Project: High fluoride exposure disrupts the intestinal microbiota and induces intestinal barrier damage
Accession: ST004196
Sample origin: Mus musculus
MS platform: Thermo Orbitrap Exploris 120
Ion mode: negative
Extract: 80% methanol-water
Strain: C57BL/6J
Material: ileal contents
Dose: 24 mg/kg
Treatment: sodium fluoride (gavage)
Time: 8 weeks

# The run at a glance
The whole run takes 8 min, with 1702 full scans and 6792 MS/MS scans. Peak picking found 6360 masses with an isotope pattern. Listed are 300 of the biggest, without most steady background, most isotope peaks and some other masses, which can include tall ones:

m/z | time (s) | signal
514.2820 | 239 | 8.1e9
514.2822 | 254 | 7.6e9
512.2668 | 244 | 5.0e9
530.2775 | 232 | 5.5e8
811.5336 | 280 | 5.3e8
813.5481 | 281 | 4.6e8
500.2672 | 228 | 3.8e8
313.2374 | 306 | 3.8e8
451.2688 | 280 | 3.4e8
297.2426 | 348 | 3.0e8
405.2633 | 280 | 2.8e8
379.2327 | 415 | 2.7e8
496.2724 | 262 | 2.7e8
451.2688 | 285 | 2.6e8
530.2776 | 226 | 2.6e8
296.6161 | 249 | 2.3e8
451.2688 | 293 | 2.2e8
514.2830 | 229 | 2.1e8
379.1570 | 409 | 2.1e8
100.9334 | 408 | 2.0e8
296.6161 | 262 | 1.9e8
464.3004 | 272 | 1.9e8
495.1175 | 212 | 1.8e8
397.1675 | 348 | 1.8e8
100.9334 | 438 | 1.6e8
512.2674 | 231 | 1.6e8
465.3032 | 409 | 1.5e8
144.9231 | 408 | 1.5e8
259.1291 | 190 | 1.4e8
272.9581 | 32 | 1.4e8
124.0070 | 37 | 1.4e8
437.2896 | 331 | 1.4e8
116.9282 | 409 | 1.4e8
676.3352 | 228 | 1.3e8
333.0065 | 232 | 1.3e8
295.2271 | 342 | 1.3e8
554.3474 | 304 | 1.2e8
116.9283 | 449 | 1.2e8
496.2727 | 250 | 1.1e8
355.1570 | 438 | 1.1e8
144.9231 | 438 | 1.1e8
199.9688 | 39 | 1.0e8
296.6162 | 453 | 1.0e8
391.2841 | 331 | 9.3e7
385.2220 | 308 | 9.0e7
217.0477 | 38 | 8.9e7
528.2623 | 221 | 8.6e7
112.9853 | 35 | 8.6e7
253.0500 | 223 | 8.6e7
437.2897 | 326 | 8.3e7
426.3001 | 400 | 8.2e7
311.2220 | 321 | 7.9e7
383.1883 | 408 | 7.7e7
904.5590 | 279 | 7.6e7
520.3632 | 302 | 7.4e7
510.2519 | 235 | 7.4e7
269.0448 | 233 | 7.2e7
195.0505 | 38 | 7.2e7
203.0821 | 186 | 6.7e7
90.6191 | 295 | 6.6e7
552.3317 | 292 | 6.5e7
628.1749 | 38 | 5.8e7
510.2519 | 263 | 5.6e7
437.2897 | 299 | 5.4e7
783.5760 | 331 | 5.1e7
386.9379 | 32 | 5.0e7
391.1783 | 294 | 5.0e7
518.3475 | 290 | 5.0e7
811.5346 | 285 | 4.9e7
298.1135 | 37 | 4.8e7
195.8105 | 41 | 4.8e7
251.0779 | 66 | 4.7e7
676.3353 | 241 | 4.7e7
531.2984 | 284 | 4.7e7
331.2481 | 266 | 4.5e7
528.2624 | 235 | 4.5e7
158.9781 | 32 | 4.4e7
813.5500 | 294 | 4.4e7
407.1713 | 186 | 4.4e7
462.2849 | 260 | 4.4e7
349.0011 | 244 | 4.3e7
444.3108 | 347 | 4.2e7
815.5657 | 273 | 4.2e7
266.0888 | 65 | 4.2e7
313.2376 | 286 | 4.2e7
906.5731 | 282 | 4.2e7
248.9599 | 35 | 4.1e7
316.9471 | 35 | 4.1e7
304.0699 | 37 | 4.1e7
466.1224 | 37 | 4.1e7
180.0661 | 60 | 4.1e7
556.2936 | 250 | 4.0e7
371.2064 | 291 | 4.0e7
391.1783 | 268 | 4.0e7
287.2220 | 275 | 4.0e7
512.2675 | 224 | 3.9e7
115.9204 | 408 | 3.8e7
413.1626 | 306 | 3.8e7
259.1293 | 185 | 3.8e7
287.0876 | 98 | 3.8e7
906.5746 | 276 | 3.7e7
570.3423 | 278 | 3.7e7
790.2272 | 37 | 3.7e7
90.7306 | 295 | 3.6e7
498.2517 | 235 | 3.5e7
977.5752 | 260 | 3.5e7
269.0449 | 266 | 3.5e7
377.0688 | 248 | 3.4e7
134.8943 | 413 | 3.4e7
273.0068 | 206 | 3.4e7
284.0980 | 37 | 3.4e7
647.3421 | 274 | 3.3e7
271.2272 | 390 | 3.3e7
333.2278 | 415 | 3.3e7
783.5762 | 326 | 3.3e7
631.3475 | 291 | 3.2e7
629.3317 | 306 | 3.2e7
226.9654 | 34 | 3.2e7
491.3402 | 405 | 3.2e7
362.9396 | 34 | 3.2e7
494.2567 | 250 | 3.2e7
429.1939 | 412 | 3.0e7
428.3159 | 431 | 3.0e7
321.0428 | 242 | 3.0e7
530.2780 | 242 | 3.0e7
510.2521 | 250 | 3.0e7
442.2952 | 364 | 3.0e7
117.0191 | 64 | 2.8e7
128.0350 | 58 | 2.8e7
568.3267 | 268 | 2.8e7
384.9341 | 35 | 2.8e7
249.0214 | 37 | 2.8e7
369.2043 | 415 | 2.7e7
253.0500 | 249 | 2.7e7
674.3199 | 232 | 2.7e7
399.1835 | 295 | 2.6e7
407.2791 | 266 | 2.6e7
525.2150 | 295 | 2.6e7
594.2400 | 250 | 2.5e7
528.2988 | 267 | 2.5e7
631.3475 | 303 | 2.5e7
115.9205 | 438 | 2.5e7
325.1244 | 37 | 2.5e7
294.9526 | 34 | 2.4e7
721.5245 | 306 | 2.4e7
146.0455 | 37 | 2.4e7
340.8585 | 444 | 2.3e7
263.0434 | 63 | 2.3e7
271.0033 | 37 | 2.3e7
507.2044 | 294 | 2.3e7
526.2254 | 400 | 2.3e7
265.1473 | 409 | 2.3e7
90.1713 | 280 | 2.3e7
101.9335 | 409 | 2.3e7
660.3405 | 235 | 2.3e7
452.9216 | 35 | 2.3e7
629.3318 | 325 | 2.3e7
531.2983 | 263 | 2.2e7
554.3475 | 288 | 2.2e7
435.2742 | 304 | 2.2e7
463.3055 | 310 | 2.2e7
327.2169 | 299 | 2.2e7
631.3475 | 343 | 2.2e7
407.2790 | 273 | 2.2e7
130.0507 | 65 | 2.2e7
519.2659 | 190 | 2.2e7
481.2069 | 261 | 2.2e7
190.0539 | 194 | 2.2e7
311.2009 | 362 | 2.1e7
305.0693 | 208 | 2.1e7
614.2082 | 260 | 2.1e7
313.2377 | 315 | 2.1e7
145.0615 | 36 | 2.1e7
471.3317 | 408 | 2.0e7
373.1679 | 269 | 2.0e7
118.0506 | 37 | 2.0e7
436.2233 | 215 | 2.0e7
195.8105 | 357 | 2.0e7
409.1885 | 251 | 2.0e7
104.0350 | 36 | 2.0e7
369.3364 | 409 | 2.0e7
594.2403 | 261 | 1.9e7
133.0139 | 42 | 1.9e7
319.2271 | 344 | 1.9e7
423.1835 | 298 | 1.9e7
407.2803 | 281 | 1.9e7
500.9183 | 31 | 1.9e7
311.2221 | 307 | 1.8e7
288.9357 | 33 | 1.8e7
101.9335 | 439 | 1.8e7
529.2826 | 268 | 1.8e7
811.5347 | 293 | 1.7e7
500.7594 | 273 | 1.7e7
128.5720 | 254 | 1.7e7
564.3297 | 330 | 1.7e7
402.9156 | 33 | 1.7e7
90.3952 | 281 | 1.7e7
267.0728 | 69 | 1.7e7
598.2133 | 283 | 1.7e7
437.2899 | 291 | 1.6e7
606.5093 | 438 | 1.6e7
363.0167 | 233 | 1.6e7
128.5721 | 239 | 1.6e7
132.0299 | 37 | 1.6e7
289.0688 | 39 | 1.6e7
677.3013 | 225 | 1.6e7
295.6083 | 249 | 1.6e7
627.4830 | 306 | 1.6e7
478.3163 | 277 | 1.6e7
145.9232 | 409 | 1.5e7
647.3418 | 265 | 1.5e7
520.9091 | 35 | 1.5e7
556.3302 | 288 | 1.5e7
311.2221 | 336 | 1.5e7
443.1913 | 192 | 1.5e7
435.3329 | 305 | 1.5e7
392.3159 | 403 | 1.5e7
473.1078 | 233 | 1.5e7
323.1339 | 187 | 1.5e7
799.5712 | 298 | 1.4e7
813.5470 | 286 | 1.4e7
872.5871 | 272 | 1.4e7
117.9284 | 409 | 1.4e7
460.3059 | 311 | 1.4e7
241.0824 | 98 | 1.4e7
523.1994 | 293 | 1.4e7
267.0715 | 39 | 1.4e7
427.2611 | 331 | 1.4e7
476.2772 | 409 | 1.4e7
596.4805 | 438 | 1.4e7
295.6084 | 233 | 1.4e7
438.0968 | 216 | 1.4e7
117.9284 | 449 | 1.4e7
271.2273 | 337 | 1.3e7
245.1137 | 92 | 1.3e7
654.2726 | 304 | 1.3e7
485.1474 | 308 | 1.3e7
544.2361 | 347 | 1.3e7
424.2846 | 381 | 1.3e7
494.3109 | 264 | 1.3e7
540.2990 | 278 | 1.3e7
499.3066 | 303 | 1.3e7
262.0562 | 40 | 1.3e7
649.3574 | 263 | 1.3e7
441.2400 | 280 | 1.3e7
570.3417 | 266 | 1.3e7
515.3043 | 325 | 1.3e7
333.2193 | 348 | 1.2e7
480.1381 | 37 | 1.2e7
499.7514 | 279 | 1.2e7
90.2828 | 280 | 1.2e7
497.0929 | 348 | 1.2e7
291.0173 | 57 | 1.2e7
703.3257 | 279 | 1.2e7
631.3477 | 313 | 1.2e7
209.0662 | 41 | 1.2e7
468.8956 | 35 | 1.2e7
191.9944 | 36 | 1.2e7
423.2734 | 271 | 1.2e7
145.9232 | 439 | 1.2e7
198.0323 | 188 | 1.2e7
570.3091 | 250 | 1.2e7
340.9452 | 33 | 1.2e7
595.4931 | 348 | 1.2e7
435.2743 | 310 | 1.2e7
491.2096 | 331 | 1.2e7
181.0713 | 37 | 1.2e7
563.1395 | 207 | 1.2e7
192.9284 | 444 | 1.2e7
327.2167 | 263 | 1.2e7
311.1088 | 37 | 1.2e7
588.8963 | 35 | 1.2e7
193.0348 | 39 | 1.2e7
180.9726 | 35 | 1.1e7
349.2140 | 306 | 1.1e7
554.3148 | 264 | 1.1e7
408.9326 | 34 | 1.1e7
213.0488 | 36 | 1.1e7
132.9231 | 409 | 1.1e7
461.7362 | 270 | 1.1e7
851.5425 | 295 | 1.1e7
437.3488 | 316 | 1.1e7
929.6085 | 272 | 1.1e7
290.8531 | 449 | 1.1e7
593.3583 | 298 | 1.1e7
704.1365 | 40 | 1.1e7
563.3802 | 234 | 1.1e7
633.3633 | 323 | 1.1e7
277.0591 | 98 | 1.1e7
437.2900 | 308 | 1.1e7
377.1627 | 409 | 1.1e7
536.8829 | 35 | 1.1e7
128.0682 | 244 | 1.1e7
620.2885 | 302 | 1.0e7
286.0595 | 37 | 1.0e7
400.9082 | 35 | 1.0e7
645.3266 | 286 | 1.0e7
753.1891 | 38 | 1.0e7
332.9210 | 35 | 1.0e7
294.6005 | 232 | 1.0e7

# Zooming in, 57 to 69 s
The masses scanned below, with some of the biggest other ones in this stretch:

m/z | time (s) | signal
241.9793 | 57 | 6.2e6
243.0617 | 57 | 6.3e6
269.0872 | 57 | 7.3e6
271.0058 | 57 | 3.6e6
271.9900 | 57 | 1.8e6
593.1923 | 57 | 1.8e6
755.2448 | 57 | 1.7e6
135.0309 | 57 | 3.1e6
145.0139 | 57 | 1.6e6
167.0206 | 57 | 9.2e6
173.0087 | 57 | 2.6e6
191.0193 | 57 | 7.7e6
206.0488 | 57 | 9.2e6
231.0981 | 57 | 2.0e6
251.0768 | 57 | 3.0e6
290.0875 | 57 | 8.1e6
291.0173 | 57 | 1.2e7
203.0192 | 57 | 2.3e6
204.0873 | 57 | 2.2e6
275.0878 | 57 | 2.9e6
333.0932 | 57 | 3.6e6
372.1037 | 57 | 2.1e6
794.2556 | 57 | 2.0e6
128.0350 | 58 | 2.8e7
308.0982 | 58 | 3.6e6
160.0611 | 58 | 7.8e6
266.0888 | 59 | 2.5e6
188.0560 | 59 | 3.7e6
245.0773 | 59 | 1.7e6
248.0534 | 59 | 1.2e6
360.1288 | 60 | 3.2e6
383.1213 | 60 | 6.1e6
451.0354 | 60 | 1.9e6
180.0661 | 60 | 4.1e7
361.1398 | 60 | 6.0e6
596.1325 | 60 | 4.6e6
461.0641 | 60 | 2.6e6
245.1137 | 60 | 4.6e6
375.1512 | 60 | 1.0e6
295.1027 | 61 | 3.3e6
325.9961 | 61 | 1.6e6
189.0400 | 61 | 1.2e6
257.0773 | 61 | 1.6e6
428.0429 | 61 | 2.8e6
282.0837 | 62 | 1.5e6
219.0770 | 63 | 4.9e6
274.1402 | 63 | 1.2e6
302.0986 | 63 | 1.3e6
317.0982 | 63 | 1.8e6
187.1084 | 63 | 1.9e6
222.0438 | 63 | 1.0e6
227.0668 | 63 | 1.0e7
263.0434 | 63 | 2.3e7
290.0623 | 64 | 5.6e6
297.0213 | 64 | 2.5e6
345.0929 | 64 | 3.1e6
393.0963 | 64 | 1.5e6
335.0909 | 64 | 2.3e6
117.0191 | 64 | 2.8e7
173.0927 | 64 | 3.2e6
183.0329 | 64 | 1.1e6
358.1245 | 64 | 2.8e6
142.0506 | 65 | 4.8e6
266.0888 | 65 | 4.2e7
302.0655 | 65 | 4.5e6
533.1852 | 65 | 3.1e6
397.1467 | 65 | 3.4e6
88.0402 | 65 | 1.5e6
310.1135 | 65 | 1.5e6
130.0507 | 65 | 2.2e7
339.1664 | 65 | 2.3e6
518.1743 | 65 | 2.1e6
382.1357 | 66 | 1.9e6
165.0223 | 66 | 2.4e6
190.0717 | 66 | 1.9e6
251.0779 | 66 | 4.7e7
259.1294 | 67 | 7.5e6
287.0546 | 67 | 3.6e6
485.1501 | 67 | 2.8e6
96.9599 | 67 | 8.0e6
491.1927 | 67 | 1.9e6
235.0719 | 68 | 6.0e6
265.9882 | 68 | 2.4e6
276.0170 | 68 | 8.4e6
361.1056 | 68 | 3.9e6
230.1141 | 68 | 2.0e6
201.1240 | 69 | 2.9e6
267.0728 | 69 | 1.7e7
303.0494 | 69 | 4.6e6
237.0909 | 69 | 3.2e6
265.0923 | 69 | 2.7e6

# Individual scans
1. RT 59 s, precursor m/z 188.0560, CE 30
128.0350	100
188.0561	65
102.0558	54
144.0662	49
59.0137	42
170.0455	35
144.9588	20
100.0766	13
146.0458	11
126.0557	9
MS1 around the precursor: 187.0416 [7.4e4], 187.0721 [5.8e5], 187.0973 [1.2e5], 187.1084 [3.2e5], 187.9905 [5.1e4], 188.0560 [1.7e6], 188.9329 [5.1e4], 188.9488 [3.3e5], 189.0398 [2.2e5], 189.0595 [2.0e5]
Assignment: Neutral formula C7H11NO5 ([M-H]-); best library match N-acetyl-dl-glutamic acid, SMILES C(CCC(=O)O)(N=C(C)O)C(=O)O.
Fragment ions: 59.0137: C2H3O2- acetate or sugar cross-ring ion; 100.0766: C5H10NO-; 102.0558: C4H8NO2-; 126.0557: C6H8NO2-; 128.0350: C5H6NO3- (*CC(N=C(C)O)C(=O)O); 144.0662: C6H10NO3-; 146.0458: C5H8NO4-; 170.0455: C7H8NO4-; 188.0561: C7H10NO5- precursor

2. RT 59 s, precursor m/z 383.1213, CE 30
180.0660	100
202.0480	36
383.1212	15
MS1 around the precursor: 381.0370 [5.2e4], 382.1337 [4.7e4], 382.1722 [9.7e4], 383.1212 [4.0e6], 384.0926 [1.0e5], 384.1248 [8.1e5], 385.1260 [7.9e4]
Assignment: Composition C18H20N2NaO6-; not identified further. This ion alone may not settle the call.
Fragment ions: 180.0660: C9H10NO3-; 202.0480: C9H9NNaO3-; 383.1212: C18H20N2NaO6- precursor

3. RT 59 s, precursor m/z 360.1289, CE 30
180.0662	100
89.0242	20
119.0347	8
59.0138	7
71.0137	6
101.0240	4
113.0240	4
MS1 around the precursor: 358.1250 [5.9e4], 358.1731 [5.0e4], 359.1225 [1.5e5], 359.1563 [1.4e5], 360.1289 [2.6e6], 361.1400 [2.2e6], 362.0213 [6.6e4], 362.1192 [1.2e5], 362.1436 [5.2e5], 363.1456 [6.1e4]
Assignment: Best formula C15H23NO9 as [M-H]-; not identified further.
Fragment ions: 59.0138: C2H3O2-; 71.0137: C3H3O2-; 89.0242: C3H5O3-; 101.0240: C4H5O3-; 113.0240: C5H5O3-; 119.0347: C4H7O4-; 180.0662: C9H10NO3-

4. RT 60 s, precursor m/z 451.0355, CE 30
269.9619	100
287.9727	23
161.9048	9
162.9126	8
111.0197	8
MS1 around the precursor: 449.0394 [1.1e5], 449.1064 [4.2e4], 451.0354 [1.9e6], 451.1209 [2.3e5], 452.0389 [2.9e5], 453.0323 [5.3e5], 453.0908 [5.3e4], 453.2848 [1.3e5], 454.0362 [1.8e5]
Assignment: Likely inorganic or metal-containing ion.

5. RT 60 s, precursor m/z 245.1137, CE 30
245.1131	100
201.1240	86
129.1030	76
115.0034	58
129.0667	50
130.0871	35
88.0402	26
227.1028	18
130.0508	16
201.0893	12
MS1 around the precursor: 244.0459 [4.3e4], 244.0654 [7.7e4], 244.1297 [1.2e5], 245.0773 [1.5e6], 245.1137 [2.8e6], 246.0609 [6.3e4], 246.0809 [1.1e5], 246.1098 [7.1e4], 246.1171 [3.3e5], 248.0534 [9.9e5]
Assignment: Likely formula C10H18N2O5 ([M-H]-, ion C10H17N2O5-). Class: Carboxylic acids and derivatives.
Fragment ions: 88.0402: C3H6NO2-; 115.0034: C4H3O4-; 129.0667: C5H9N2O2-; 129.1030: C6H13N2O-; 130.0508: C5H8NO3-; 130.0871: C6H12NO2-; 201.1240: C9H17N2O3-; 227.1028: C10H15N2O4-; 245.1131: C10H17N2O5- precursor
Chance of each structure for C10H18N2O5 [M-H]-: Ile-Asp, CCC(C)C(N)C(=O)NC(CC(=O)O)C(=O)O: 25%; Leu-Asp, CC(C)CC(N)C(=O)NC(CC(=O)O)C(=O)O: 19%; not listed: 56%

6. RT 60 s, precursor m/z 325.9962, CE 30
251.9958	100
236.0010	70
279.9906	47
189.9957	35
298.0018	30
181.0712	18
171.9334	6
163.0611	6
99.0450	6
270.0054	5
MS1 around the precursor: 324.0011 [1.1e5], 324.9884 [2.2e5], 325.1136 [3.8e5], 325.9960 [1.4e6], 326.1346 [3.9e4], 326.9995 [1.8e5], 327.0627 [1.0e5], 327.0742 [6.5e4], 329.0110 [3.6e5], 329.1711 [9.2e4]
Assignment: Likely iron adduct ion: FeC11H12NO7-.

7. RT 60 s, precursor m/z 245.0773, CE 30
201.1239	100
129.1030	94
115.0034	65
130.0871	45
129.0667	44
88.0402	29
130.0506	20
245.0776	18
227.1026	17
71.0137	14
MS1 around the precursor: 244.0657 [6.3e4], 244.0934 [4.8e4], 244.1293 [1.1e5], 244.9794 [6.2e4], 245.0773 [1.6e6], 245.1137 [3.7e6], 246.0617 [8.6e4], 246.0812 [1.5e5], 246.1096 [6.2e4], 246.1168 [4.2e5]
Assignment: Composition C9H13N2O6-; not identified further. Class: Carboxylic acids and derivatives. The spectrum may be mixed.
Fragment ions: 71.0137: C3H3O2-; 88.0402: C3H6NO2-; 115.0034: C4H3O4-; 129.0667: C5H9N2O2-; 129.1030: C6H13N2O-; 130.0506: C5H8NO3-; 130.0871: C6H12NO2-; 245.0776: C9H13N2O6- precursor

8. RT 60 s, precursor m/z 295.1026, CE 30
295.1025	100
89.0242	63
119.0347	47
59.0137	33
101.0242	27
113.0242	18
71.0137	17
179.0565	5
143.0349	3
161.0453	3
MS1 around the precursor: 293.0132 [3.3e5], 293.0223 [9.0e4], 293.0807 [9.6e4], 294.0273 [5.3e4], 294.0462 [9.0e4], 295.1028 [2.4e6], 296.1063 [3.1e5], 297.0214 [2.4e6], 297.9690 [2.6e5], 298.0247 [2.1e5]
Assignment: Likely formula C11H20O9 ([M-H]-, ion C11H19O9-).
Fragment ions: 59.0137: C2H3O2-; 71.0137: C3H3O2-; 89.0242: C3H5O3-; 101.0242: C4H5O3-; 113.0242: C5H5O3-; 119.0347: C4H7O4-; 143.0349: C6H7O4-; 161.0453: C6H9O5-; 179.0565: C6H11O6-; 295.1025: C11H19O9- precursor

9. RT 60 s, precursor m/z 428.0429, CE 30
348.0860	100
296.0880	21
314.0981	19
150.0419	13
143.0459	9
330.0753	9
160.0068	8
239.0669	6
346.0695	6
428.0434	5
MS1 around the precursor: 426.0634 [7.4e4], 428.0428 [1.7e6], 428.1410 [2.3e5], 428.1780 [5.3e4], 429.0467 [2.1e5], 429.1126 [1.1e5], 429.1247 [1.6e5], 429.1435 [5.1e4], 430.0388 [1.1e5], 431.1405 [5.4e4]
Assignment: Likely formula C12H19N3O10S2 ([M-H]-, ion C12H18N3O10S2-).
Fragment ions: 143.0459: C5H7N2O3-; 150.0419: C5H12NS2-; 160.0068: C5H6NO3S-; 314.0981: C12H16N3O7-; 330.0753: C12H16N3O6S-; 348.0860: C12H18N3O7S-; 428.0434: C12H18N3O10S2- precursor
Chance of each structure for C12H19N3O10S2 [M-H]-: CC(=O)NC(CCC(=O)NC(CSS(=O)(=O)O)C(=O)NCC(=O)O)C(=O)O (in silico): 22%; not listed: 78%

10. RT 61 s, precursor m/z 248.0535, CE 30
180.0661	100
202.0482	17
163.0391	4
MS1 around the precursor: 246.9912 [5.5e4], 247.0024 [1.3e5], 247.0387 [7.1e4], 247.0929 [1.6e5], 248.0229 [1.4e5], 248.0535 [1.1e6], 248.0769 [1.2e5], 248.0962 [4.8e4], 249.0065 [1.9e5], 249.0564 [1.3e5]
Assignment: Composition C10H11NNaO5-; not identified further. Class: Carboxylic acids and derivatives. This ion alone may not settle the call.
Fragment ions: 163.0391: C9H7O3-; 180.0661: C9H10NO3-; 202.0482: C9H9NNaO3-

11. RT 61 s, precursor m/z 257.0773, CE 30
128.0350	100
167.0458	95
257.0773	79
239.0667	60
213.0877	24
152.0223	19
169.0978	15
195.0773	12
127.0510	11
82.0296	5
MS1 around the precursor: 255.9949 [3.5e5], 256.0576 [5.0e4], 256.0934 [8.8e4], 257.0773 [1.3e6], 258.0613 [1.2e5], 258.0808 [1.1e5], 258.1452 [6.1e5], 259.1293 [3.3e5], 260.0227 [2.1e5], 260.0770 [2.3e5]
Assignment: Composition C10H13N2O6-; not identified further. Class: Carboxylic acids and derivatives.
Fragment ions: 82.0296: C4H4NO-; 127.0510: C5H7N2O2-; 128.0350: C5H6NO3-; 152.0223: C6H4N2O3-•; 167.0458: C7H7N2O3-; 169.0978: C8H13N2O2-; 195.0773: C9H11N2O3-; 213.0877: C9H13N2O4-; 239.0667: C10H11N2O5-; 257.0773: C10H13N2O6- precursor

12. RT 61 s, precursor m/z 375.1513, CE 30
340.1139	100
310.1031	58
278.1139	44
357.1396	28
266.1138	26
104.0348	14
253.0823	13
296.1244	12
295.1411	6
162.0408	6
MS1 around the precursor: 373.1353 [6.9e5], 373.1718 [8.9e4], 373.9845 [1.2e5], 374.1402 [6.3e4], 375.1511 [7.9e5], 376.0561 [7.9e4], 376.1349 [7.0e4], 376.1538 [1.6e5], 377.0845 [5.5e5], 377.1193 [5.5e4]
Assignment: Likely formula C14H24N4O8 ([M-H]-, ion C14H23N4O8-). Class: Polypeptides.
Fragment ions: 104.0348: C3H6NO3-; 162.0408: C5H8NO5-; 253.0823: C11H13N2O5-; 266.1138: C12H16N3O4-; 278.1139: C13H16N3O4-; 295.1411: C13H19N4O4-; 296.1244: C13H18N3O5-; 310.1031: C13H16N3O6-; 340.1139: C14H18N3O7-
Chance of each structure for C14H24N4O8 [M-H]-: CC(C)C(NC(=O)CNC(=O)C(N)CC(=O)O)C(=O)NC(CO)C(=O)O (in silico): 5%; CC(C)C(NC(=O)C(N)CC(=O)O)C(=O)NCC(=O)NC(CO)C(=O)O (in silico): 5%; not listed: 90%

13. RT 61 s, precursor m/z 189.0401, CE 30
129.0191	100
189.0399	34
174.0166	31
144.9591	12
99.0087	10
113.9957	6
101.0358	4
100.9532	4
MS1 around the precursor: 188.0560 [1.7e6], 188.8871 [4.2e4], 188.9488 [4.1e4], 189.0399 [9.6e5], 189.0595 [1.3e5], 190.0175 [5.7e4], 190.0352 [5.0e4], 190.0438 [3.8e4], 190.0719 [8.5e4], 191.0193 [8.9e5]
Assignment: Composition C7H9O6-; not identified further.
Fragment ions: 99.0087: C4H3O3-; 129.0191: C5H5O4-; 174.0166: C6H6O6-•; 189.0399: C7H9O6- precursor

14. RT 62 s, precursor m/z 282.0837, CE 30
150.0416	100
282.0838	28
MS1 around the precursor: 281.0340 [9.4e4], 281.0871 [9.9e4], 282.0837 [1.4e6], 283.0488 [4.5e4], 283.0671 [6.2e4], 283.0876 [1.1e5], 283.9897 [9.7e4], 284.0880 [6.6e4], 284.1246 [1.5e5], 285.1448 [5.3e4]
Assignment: Tentatively Guanosine, Nc1nc2c(ncn2C2OC(CO)C(O)C2O)c(=O)[nH]1 (C10H13N5O5, [M-H]-). Class: Purine nucleosides.
Fragment ions: 150.0416: C5H4N5O-; 282.0838: C10H12N5O5- precursor
Chance of each structure for C10H13N5O5 [M-H]-: Guanosine, Nc1nc2c(ncn2C2OC(CO)C(O)C2O)c(=O)[nH]1: 65%; Crotonoside, Nc1nc(O)nc2c1ncn2C1OC(CO)C(O)C1O: 6%; not listed: 29%

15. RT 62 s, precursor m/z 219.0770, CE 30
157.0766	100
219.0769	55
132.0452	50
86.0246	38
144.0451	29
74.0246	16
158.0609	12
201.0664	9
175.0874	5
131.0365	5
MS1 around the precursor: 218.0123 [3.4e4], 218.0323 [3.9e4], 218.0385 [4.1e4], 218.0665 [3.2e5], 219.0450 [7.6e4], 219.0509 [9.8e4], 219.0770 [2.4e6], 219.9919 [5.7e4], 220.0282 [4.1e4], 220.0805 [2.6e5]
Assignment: Composition C11H11N2O3-; not identified further. Class: Indoles and derivatives.
Fragment ions: 74.0246: C2H4NO2-; 86.0246: C3H4NO2-; 132.0452: C8H6NO-; 144.0451: C9H6NO-; 157.0766: C10H9N2-; 158.0609: C10H8NO-; 175.0874: C10H11N2O-; 201.0664: C11H9N2O2-; 219.0769: C11H11N2O3- precursor

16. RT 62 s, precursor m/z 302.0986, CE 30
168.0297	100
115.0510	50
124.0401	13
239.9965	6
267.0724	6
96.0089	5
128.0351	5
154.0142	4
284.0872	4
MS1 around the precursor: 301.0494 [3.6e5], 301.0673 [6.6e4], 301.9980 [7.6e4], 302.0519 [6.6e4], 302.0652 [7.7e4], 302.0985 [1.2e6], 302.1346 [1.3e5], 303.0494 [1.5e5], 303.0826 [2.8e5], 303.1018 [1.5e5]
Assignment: Likely formula C11H17N3O7 ([M-H]-, ion C11H16N3O7-).
Fragment ions: 96.0089: C4H2NO2-; 115.0510: C4H7N2O2-; 124.0401: C6H6NO2-; 128.0351: C5H6NO3-; 154.0142: C6H4NO4-; 168.0297: C7H6NO4-
Chance of each structure for C11H17N3O7 [M-H]-: CC(=O)NCC(=O)NC(CC(=O)O)C(=O)NC(C)C(=O)O (in silico): 18%; not listed: 82%

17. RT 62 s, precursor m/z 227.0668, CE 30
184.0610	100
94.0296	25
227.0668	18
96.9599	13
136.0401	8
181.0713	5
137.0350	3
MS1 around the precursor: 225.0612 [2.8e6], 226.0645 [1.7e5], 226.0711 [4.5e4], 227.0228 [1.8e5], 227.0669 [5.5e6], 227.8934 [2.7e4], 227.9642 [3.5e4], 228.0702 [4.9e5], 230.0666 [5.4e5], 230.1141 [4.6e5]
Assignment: [M-H]- of deoxyuridine (C9H12N2O5); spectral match. c1(O)ccn(C2CC(O)C(CO)O2)c(=O)n1 Regioisomers cannot be ruled out by MS2.
Fragment ions: 94.0296: C5H4NO-; 136.0401: C7H6NO2-; 137.0350: C6H5N2O2-; 184.0610: C8H10NO4-; 227.0668: C9H11N2O5- precursor

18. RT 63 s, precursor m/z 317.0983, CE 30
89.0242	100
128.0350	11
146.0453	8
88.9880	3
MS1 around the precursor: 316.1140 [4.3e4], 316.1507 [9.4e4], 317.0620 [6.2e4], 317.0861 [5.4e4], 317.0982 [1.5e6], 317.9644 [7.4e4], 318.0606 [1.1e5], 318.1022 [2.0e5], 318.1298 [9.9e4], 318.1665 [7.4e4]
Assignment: Best ion formula, uncertain: C12H17N2O8-.
Fragment ions: 89.0242: C3H5O3-; 128.0350: C5H6NO3-; 146.0453: C5H8NO4-

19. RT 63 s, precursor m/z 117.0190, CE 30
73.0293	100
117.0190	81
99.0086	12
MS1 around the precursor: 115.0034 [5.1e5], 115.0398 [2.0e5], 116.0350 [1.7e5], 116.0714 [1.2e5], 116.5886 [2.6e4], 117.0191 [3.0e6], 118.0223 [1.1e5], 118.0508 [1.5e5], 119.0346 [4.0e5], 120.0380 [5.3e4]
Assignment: Composition C4H5O4-; not identified further.
Fragment ions: 73.0293: C3H5O2-; 99.0086: C4H3O3-; 117.0190: C4H5O4- precursor

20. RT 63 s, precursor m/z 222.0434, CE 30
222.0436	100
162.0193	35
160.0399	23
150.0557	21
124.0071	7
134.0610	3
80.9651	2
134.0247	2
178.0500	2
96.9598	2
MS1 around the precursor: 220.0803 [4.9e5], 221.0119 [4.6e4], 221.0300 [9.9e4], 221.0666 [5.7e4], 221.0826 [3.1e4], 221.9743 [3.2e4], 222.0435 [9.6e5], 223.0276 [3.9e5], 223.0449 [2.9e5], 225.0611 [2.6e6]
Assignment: Likely calcium adduct ion: CaC9H12NO3-.

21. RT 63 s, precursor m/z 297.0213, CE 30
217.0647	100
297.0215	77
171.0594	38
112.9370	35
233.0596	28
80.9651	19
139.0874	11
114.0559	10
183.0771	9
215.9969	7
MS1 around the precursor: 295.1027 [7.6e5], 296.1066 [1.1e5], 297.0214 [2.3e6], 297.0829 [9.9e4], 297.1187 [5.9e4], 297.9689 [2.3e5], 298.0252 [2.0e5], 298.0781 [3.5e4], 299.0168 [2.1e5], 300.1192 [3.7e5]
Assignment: Likely formula C8H14N2O6S2 ([M-H]-, ion C8H13N2O6S2-). Class: Carboxylic acids and derivatives.
Fragment ions: 80.9651: HO3S-; 112.9370: HO3S2-; 114.0559: C5H8NO2-; 139.0874: C7H11N2O-; 171.0594: C7H11N2OS-; 183.0771: C8H11N2O3-; 215.9969: C7H6NO5S-; 217.0647: C8H13N2O3S-; 233.0596: C8H13N2O4S-; 297.0215: C8H13N2O6S2- precursor
Chance of each structure for C8H14N2O6S2 [M-H]-: NC(CSS(=O)(=O)O)C(=O)N1CCCC1C(=O)O (in silico): 22%; not listed: 78%

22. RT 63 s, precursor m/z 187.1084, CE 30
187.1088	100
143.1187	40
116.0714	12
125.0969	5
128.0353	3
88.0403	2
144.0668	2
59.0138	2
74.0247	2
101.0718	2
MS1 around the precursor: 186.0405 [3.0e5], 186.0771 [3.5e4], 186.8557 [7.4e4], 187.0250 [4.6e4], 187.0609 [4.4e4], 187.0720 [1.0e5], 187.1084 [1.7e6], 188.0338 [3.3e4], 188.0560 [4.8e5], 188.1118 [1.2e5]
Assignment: Likely formula C8H16N2O3 ([M-H]-, ion C8H15N2O3-).
Fragment ions: 59.0138: C2H3O2-; 74.0247: C2H4NO2-; 88.0403: C3H6NO2-; 101.0718: C4H9N2O-; 116.0714: C5H10NO2-; 128.0353: C5H6NO3-; 143.1187: C7H15N2O-; 144.0668: C6H10NO3-; 187.1088: C8H15N2O3- precursor
Chance of each structure for C8H16N2O3 [M-H]-: Ala-Val, CC(N)C(=O)NC(C(=O)O)C(C)C: 37%; not listed: 63%

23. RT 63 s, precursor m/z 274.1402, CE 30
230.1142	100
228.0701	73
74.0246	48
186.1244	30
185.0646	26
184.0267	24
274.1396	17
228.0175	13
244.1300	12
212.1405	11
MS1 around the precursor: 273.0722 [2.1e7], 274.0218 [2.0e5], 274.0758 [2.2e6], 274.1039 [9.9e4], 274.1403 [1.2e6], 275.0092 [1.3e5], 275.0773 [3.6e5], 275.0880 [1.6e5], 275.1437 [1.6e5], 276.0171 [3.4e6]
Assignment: Tentatively Gly-Val-Thr, CC(C)C(NC(=O)CN)C(=O)NC(C(=O)O)C(C)O or a related isomer (C11H21N3O5, [M-H]-). The spectrum may be mixed.
Fragment ions: 74.0246: C2H4NO2-; 186.1244: C8H16N3O2-; 212.1405: C10H18N3O2-; 230.1142: C9H16N3O4-; 244.1300: C10H18N3O4-; 274.1396: C11H20N3O5- precursor
Chance of each structure for C11H21N3O5 [M-H]-: Gly-Val-Thr, CC(C)C(NC(=O)CN)C(=O)NC(C(=O)O)C(C)O: 32%; Val-Gly-Thr, CC(C)C(N)C(=O)NCC(=O)NC(C(=O)O)C(C)O: 4%; not listed: 64%

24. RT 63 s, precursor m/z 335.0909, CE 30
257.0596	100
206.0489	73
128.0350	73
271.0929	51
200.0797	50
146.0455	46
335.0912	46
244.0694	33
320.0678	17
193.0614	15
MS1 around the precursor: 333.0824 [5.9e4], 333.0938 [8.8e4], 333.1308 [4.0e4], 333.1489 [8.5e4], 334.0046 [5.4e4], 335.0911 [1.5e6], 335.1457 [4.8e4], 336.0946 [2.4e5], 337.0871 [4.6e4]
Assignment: Likely formula C12H20N2O7S ([M-H]-, ion C12H19N2O7S-).
Fragment ions: 128.0350: C5H6NO3-; 146.0455: C5H8NO4-; 193.0614: C9H9N2O3-; 200.0797: C8H12N2O4-•; 206.0489: C7H12NO4S-; 244.0694: C9H12N2O6-•; 257.0596: C10H13N2O4S-; 271.0929: C11H15N2O6-; 320.0678: C11H16N2O7S-•; 335.0912: C12H19N2O7S- precursor
Chance of each structure for C12H20N2O7S [M-H]-: CC(=O)NC(CCS(C)=O)C(=O)NC(CCC(=O)O)C(=O)O (in silico): 18%; not listed: 82%

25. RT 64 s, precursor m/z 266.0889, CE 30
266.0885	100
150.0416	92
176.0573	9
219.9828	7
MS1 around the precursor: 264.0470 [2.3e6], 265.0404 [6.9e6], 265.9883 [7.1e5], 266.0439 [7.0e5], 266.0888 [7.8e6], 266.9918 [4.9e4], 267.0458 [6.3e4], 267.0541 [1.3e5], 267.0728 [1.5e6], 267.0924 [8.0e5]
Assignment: Composition C10H12N5O4-; not identified further.
Fragment ions: 150.0416: C5H4N5O-; 176.0573: C7H6N5O-; 266.0885: C10H12N5O4- precursor

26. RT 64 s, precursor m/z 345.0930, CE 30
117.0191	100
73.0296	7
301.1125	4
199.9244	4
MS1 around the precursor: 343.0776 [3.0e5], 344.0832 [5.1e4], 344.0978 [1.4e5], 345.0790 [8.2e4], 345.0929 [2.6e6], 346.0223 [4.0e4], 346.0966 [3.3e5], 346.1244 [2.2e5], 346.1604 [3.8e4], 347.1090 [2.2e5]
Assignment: Small ions: 117.0191 C4H5O4-, 73.0296 C3H5O2-.

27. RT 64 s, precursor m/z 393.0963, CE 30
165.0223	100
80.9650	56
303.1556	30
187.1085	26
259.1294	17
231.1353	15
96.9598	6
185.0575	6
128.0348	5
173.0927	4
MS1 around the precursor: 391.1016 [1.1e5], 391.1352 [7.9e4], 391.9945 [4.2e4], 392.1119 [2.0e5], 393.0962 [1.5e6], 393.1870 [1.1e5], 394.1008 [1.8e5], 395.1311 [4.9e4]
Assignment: Tentative formulas, best first: C14H21N2O9S-, score 0.49.

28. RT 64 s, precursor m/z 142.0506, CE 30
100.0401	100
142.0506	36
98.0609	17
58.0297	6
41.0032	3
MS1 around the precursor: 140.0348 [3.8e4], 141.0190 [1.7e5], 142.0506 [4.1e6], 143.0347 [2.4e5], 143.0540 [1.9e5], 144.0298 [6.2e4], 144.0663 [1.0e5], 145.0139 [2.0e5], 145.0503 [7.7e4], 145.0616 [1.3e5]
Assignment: Likely formula C6H9NO3 ([M-H]-, ion C6H8NO3-). Class: Carboxylic acids and derivatives.
Fragment ions: 58.0297: C2H4NO-; 98.0609: C5H8NO-; 100.0401: C4H6NO2-; 142.0506: C6H8NO3- precursor
Chance of each structure for C6H9NO3 [M-H]-: 1-acetylazetidine-2-carboxylic acid, CC(=O)N1CCC1C(=O)O: 18%; 1-acetamidocyclopropane-1-carboxylic acid, CC(=O)NC1(C(=O)O)CC1: 6%; 2-acetamidobut-2-enoic acid, CC=C(NC(C)=O)C(=O)O: 4%; not listed: 72%

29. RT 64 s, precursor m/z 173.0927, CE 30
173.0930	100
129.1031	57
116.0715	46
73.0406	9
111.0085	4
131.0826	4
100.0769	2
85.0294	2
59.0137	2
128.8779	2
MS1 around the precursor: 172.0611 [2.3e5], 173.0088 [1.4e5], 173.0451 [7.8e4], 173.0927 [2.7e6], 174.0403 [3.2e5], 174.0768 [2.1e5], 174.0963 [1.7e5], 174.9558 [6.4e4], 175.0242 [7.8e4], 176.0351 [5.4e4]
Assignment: Composition C7H13N2O3-; not identified further. Class: Carboxylic acids and derivatives. Possibly formed in the source.
Fragment ions: 73.0406: C2H5N2O-; 100.0769: C5H10NO-; 116.0715: C5H10NO2-; 129.1031: C6H13N2O-; 131.0826: C5H11N2O2-; 173.0930: C7H13N2O3- precursor

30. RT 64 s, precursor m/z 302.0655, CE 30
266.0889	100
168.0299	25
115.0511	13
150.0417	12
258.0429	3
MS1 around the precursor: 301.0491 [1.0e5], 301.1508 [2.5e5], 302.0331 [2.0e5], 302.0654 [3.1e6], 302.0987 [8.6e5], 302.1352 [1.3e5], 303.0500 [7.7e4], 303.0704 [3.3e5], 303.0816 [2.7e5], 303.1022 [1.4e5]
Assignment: Comes out with scan 25, and together they fit one molecule, C10H13N5O4, as [M-H]- there and [M+Cl]- here. Tentatively 2'-Deoxyguanosine, N=c1nc(O)c2ncn(C3CC(O)C(CO)O3)c2[nH]1 (C10H13N5O4, [M+Cl]-). Class: Purine nucleosides.
Fragment ions: 115.0511: C4H7N2O2-; 150.0417: C5H4N5O-; 266.0889: C10H12N5O4-
Chance of each structure for C10H13N5O4 [M+Cl]-: 2'-Deoxyguanosine, N=c1nc(O)c2ncn(C3CC(O)C(CO)O3)c2[nH]1: 65%; Nc1nc(=O)[nH]c2c1ncn2C1CC(O)C(CO)O1: 4%; Nc1nc2nn(C3CC(O)C(CO)O3)cc2c(=O)[nH]1: 3%; not listed: 28%

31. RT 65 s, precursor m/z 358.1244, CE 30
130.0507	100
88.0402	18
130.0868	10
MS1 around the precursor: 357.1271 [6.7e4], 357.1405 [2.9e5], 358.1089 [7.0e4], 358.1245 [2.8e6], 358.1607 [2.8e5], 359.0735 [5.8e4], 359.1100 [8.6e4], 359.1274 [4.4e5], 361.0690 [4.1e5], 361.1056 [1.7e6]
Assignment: Best ion formula, uncertain: C14H20N3O8-. This ion alone may not settle the call.
Fragment ions: 88.0402: C3H6NO2-; 130.0507: C5H8NO3-; 130.0868: C6H12NO2-

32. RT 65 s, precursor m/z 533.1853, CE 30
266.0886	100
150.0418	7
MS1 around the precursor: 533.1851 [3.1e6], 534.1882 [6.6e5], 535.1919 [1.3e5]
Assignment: Elutes with scan 30, and together they fit one molecule, C10H13N5O4, as [M+Cl]- there and [2M-H]- here. So this ion is probably C20H25N10O8-.
Fragment ions: 150.0418: C5H4N5O-; 266.0886: C10H12N5O4-

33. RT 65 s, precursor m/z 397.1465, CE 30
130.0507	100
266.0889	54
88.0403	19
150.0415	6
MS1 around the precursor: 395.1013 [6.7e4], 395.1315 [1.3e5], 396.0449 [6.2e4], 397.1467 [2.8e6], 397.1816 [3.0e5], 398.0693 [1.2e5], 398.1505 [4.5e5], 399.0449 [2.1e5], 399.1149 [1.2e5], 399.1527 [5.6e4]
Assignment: Small ions: 130.0507 C5H8NO3-, 88.0403 C3H6NO2-.

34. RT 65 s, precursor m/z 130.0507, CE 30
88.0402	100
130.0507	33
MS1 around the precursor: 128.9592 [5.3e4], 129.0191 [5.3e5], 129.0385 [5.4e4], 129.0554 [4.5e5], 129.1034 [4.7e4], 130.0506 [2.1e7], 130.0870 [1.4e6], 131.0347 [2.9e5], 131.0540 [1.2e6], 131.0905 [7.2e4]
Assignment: Likely formula C5H9NO3 ([M-H]-, ion C5H8NO3-). Class: Carboxylic acids and derivatives. This scan alone may not settle the call.
Fragment ions: 88.0402: C3H6NO2-; 130.0507: C5H8NO3- precursor
Chance of each structure for C5H9NO3 [M-H]-: N-acetylalanine, CC(=O)NC(C)C(=O)O: 37%; 2-(1-hydroxyethenylamino)propanoic acid, C=C(O)NC(C)C(=O)O: 10%; N-Acetyl-beta-alanine, CC(=O)NCCC(=O)O: 9%; not listed: 44%

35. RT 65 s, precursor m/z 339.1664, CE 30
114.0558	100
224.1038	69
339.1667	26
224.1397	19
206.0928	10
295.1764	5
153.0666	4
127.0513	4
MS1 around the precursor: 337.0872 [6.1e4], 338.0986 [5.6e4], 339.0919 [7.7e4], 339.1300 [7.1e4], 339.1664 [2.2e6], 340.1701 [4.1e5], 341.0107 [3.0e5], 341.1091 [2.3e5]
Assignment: Composition C15H23N4O5-; not identified further. Class: Polypeptides.
Fragment ions: 114.0558: C5H8NO2-; 206.0928: C10H12N3O2-; 224.1038: C10H14N3O3-; 224.1397: C11H18N3O2-; 295.1764: C14H23N4O3-; 339.1667: C15H23N4O5- precursor

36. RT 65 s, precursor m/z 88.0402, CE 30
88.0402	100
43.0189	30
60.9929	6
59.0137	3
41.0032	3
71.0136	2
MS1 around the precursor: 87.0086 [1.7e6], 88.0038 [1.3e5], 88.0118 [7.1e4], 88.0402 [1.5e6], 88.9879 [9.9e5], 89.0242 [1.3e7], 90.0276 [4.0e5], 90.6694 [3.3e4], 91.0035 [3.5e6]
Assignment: Appears at about the same time as scan 34, whose fragments include this mass, so it may be a piece broken off in the ion source. From this scan alone: Composition C3H6NO2-; not identified further.
Fragment ions: 41.0032: C2HO-; 43.0189: C2H3O-; 59.0137: C2H3O2-; 71.0136: C3H3O2-; 88.0402: C3H6NO2- precursor

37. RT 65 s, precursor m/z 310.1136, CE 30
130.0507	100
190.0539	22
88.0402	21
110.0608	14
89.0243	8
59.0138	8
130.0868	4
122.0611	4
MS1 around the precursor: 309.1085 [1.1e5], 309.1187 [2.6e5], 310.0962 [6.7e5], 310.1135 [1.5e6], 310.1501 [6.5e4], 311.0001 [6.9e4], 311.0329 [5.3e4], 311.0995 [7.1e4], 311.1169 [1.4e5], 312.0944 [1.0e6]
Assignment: Composition C11H20NO9-; not identified further. This ion alone may not settle the call.
Fragment ions: 59.0138: C2H3O2-; 88.0402: C3H6NO2-; 89.0243: C3H5O3-; 110.0608: C6H8NO-; 130.0507: C5H8NO3-

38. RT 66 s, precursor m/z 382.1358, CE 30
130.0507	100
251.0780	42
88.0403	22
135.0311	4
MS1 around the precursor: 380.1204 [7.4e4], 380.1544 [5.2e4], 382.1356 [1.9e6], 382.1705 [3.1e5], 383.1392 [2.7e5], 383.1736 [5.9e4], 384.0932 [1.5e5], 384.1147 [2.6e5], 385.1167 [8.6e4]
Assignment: Level 4: C15H21N5O7 | [M-H]-.
Fragment ions: 88.0403: C3H6NO2-; 130.0507: C5H8NO3-; 251.0780: C10H11N4O4-

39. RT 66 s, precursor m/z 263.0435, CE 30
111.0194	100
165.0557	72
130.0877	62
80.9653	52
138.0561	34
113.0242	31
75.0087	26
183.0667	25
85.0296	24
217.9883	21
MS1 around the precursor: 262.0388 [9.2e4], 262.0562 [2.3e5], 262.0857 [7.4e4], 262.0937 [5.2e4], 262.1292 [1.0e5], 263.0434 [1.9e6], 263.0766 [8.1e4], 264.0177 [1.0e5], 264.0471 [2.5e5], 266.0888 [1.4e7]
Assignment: Elutes with scan 17, and the two masses fit one molecule, C9H12N2O5, as [M-H]- there and [M+Cl]- here. Tentatively deoxyuridine, O=c1ccn(C2CC(O)C(CO)O2)c(=O)[nH]1 or a related isomer (C9H12N2O5, [M+Cl]-).
Fragment ions: 75.0087: C2H3O3-; 85.0296: C4H5O2-; 111.0194: C4H3N2O2-; 130.0877: C6H12NO2-; 138.0561: C7H8NO2-; 165.0557: C9H9O3-; 183.0667: C9H11O4-
Chance of each structure for C9H12N2O5 [M+Cl]-: deoxyuridine, O=c1ccn(C2CC(O)C(CO)O2)c(=O)[nH]1: 46%; CC1OC(n2ccc(=O)[nH]c2=O)C(O)C1O: 7%; O=c1ccn(C2COC(CO)C2O)c(=O)[nH]1: 4%; not listed: 43%

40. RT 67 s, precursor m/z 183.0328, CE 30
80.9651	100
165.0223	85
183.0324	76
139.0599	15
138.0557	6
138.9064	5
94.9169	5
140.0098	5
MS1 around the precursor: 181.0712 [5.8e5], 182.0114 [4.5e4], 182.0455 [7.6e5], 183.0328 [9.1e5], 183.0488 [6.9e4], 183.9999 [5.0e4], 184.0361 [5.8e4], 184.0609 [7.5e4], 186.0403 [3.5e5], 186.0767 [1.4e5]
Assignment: Likely formula C5H12O5S ([M-H]-, ion C5H11O5S-).
Fragment ions: 80.9651: HO3S-; 165.0223: C5H9O4S-; 183.0324: C5H11O5S- precursor

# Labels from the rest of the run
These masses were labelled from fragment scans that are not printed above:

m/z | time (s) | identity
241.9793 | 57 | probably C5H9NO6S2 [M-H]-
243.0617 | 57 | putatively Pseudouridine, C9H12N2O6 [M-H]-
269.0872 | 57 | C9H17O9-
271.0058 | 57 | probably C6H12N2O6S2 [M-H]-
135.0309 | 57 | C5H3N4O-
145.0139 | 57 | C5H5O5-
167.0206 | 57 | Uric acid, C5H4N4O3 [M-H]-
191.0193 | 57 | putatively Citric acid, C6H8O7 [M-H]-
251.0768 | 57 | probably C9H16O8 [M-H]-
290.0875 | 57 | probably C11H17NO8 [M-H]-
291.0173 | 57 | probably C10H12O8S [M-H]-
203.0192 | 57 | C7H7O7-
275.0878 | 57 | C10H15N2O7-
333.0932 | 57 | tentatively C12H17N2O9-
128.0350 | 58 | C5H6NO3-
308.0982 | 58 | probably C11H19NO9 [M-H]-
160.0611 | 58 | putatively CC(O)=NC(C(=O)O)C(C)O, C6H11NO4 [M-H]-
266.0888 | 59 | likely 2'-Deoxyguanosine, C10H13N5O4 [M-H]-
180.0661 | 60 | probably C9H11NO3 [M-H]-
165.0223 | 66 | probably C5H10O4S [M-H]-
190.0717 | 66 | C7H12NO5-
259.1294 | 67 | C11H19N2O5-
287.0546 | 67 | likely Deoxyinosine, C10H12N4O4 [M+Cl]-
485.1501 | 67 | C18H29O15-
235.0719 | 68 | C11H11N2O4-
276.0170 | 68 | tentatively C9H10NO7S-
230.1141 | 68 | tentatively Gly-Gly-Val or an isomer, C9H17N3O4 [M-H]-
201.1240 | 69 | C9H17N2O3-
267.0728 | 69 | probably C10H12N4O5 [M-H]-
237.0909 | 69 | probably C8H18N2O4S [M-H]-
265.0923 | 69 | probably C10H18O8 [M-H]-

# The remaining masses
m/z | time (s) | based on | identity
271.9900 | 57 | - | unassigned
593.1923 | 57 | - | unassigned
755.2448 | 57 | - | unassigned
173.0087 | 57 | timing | probably [M-H-H2O]- of the molecule that gives 191.0193 (putatively Citric acid)
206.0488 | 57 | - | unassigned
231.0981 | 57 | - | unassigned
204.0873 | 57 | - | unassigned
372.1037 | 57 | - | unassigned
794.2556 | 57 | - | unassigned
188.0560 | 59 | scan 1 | putatively N-acetyl-dl-glutamic acid, C7H11NO5 [M-H]-
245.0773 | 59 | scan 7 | C9H13N2O6- (the spectrum may be mixed)
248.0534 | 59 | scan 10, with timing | probably [M-H+HCOONa]- of the molecule that gives 180.0661 (C9H11NO3)
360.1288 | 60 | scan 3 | probably C15H23NO9 [M-H]-
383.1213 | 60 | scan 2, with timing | probably [2M+Na-2H]- of the molecule that gives 180.0661 (C9H11NO3)
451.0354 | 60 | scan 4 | probably an inorganic or metal-containing ion
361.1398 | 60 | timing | probably [2M-H]- of the molecule that gives 180.0661 (C9H11NO3)
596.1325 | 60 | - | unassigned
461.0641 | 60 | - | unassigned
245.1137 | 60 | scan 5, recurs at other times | probably C10H18N2O5 [M-H]- (perhaps background, or a peak's tail)
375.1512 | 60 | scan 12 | probably C14H24N4O8 [M-H]-
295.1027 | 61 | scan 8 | probably C11H20O9 [M-H]-
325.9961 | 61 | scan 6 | probably an iron adduct ion
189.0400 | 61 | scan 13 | C7H9O6-
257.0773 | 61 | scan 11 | C10H13N2O6-
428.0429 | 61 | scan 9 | probably C12H19N3O10S2 [M-H]-
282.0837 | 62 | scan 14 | tentatively Guanosine, C10H13N5O5 [M-H]-
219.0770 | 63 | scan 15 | C11H11N2O3-
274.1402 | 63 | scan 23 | tentatively Gly-Val-Thr or an isomer, C11H21N3O5 [M-H]- (the spectrum may be mixed)
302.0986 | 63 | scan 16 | probably C11H17N3O7 [M-H]-
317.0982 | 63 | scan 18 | tentatively C12H17N2O8-
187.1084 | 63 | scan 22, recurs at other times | probably C8H16N2O3 [M-H]- (perhaps background, or a peak's tail)
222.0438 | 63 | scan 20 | probably a calcium adduct ion
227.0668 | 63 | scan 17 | putatively deoxyuridine, C9H12N2O5 [M-H]-
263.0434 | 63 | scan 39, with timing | probably [M+Cl]- of the molecule that gives 227.0668 (putatively deoxyuridine)
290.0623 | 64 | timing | probably [M+NO3]- of the molecule that gives 227.0668 (putatively deoxyuridine)
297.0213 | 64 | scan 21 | probably C8H14N2O6S2 [M-H]-
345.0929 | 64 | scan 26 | unassigned
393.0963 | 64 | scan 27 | unassigned
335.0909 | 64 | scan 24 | probably C12H20N2O7S [M-H]-
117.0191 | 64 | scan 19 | C4H5O4-
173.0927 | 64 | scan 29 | C7H13N2O3-
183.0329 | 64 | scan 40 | probably C5H12O5S [M-H]-
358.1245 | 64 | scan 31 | tentatively C14H20N3O8-
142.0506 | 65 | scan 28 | probably C6H9NO3 [M-H]-
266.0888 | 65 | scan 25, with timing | probably [M-H]- of the molecule that gives 302.0655 (tentatively 2'-Deoxyguanosine)
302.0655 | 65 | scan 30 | tentatively 2'-Deoxyguanosine, C10H13N5O4 [M+Cl]-
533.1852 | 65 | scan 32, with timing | probably [2M-H]- of the molecule that gives 302.0655 (tentatively 2'-Deoxyguanosine)
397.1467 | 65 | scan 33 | unassigned
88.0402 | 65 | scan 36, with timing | C3H6NO2-, probably an in-source fragment of the molecule that gives 130.0507 (C5H9NO3)
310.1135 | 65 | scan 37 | probably C11H20NO9-
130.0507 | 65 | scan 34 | probably C5H9NO3 [M-H]-
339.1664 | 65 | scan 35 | C15H23N4O5-
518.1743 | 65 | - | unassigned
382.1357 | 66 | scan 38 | probably C15H21N5O7 [M-H]-
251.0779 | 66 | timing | probably [M-H]- of the molecule that gives 287.0546 (likely Deoxyinosine)
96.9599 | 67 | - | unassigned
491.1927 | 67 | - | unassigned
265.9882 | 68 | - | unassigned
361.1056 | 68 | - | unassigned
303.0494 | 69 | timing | probably [M+Cl]- of the molecule that gives 267.0728 (C10H12N4O5)

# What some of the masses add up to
- At 57 s, 2 masses probably come from one molecule, putatively Citric acid (C6H8O7): 191.0193 [M-H]- and 173.0087 [M-H-H2O]-.
- At 60 s, 4 masses probably come from one molecule, C9H11NO3: 180.0661 [M-H]-, 248.0534 [M-H+HCOONa]-, 361.1398 [2M-H]- and 383.1213 [2M+Na-2H]-.
- At 63 s, 3 masses probably come from one molecule, putatively deoxyuridine (C9H12N2O5): 227.0668 [M-H]-, 263.0434 [M+Cl]- and 290.0623 [M+NO3]-.
- At 65 s, 3 masses probably come from one molecule, tentatively 2'-Deoxyguanosine (C10H13N5O4): 302.0655 [M+Cl]-, 266.0888 [M-H]- and 533.1852 [2M-H]-.
- At 65 s, 2 masses probably come from one molecule, C5H9NO3: 130.0507 [M-H]- and 88.0402 fragment.
- At 67 s, 2 masses probably come from one molecule, likely Deoxyinosine (C10H12N4O4): 287.0546 [M+Cl]- and 251.0779 [M-H]-.
- At 69 s, 2 masses probably come from one molecule, C10H12N4O5: 267.0728 [M-H]- and 303.0494 [M+Cl]-.